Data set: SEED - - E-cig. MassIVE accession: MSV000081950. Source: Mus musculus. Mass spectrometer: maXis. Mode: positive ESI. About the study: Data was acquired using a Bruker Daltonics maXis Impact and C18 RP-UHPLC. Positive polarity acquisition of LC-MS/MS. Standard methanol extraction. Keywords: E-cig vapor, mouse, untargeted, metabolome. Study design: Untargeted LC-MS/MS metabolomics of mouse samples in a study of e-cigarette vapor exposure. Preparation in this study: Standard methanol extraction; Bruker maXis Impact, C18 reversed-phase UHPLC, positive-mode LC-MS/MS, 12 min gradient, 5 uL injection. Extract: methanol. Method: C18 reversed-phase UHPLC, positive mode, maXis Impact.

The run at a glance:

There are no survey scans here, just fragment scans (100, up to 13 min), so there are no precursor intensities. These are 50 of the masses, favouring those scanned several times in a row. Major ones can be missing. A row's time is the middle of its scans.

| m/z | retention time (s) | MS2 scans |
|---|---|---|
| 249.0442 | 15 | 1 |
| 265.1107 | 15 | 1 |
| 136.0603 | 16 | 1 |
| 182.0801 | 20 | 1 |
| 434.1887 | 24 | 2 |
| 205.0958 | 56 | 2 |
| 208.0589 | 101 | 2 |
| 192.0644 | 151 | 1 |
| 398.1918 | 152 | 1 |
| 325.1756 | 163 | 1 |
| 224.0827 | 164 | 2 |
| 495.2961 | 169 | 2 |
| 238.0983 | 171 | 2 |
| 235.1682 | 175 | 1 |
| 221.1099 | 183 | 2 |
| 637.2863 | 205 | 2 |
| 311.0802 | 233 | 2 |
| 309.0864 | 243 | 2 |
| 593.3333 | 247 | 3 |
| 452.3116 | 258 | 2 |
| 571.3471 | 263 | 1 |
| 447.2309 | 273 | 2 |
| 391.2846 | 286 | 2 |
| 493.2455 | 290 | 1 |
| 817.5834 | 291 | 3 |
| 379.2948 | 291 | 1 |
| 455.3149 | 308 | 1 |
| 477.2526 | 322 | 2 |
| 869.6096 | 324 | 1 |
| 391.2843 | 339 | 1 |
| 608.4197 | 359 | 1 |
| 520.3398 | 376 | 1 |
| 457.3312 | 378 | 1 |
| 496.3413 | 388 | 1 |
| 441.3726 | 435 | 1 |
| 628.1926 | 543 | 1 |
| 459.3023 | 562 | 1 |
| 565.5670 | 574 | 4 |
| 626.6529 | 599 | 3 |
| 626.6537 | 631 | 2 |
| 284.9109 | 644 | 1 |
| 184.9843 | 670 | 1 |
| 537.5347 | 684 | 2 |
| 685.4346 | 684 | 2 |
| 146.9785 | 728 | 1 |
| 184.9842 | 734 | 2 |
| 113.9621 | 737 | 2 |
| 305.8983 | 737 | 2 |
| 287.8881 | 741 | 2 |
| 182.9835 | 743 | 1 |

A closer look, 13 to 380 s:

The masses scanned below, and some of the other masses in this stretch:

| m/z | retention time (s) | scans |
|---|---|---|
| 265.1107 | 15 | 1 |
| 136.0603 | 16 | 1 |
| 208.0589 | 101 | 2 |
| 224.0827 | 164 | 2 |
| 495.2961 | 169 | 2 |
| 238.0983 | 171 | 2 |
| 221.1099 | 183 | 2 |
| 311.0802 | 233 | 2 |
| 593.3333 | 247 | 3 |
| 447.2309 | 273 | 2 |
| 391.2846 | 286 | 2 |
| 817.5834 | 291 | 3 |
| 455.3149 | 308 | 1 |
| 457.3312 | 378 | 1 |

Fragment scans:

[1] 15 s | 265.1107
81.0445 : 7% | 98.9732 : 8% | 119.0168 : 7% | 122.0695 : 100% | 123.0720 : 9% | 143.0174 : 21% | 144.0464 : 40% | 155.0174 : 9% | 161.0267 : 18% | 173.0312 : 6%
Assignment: Ion formula C12H17N4OS+; adduct and structure open. Confidence 0.97. Likely class: Diazines.
Assigned peaks:
81.0445 = C4H5N2+
122.0695 = C6H8N3+
144.0464 = C6H10NOS+

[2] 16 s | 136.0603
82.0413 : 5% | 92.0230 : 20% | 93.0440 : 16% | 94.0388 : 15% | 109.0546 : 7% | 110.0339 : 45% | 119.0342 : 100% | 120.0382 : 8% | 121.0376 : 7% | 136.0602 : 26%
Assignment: Ion formula C5H6N5+; adduct and structure open. Confidence 1.00. Likely class: Imidazopyrimidines.
Assigned peaks:
92.0230 = C4H2N3+ (loss of CH4N2)
94.0388 = C4H4N3+ (loss of CH2N2)
119.0342 = C5H3N4+ (loss of NH3)
136.0602 = precursor

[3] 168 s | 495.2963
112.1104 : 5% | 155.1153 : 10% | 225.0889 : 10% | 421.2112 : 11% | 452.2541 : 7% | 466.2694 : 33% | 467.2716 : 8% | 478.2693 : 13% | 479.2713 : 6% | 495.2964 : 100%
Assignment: Level 4: C23H44N4O4S | [M+Na]+.
Assigned peaks:
112.1104 = C7H14N+
421.2112 = C20H34N2NaO4S+ (loss of C3H10N2)
452.2541 = C21H39N3NaO4S+ (loss of C2H5N)
466.2694 = C22H41N3NaO4S+ (loss of CH3N)
478.2693 = C23H41N3NaO4S+ (loss of NH3)
495.2964 = precursor

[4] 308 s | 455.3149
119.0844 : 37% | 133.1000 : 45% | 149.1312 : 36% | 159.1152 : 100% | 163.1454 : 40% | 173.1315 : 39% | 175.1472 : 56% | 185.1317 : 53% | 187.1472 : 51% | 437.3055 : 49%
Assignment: Ion formula C29H43O4+; adduct and structure open. Confidence 0.99.
Assigned peaks:
119.0844 = C9H11+
133.1000 = C10H13+
149.1312 = C11H17+
159.1152 = C12H15+
173.1315 = C13H17+
175.1472 = C13H19+
185.1317 = C14H17+
187.1472 = C14H19+

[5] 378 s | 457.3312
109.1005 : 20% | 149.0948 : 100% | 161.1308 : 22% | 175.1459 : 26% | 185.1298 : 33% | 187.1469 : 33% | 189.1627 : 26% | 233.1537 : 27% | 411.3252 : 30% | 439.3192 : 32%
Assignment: Likely formula C29H44O4 ([M+H]+, ion C29H45O4+). Confidence 0.86.
Assigned peaks:
109.1005 = C8H13+
149.0948 = C10H13O+
161.1308 = C12H17+
175.1459 = C13H19+
185.1298 = C14H17+
187.1469 = C14H19+
189.1627 = C14H21+
439.3192 = C29H43O3+ (loss of H2O)
Candidates for C29H44O4 [M+H]+, with the chance of each:
30-Norhederagenin, C=C1CCC2(C(=O)O)CCC3(C)C(=CCC4C5(C)CCC(O)C(C)(CO)C5CCC43C)C2C1 11%
CC(C)=CCCC1=C2C(CC3(C)C2CC(O)C2C4(C)CCC(O)C(C)C4CCC23C)OC1=O 4%
something else 85%

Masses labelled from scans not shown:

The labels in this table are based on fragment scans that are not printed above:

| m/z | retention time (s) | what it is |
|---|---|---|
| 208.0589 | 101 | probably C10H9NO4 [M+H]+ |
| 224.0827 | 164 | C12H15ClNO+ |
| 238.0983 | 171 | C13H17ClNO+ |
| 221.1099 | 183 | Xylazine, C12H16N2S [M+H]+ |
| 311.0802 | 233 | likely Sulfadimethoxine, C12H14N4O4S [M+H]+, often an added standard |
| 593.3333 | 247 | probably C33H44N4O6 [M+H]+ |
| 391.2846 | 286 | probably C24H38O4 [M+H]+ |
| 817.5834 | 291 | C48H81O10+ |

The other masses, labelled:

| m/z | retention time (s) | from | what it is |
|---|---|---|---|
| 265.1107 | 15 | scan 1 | C12H17N4OS+ |
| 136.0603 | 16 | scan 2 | C5H6N5+ |
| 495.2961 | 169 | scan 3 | probably C23H44N4O4S [M+Na]+ |
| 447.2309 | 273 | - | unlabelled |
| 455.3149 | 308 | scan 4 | C29H43O4+ |
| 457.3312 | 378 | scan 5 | probably C29H44O4 [M+H]+ |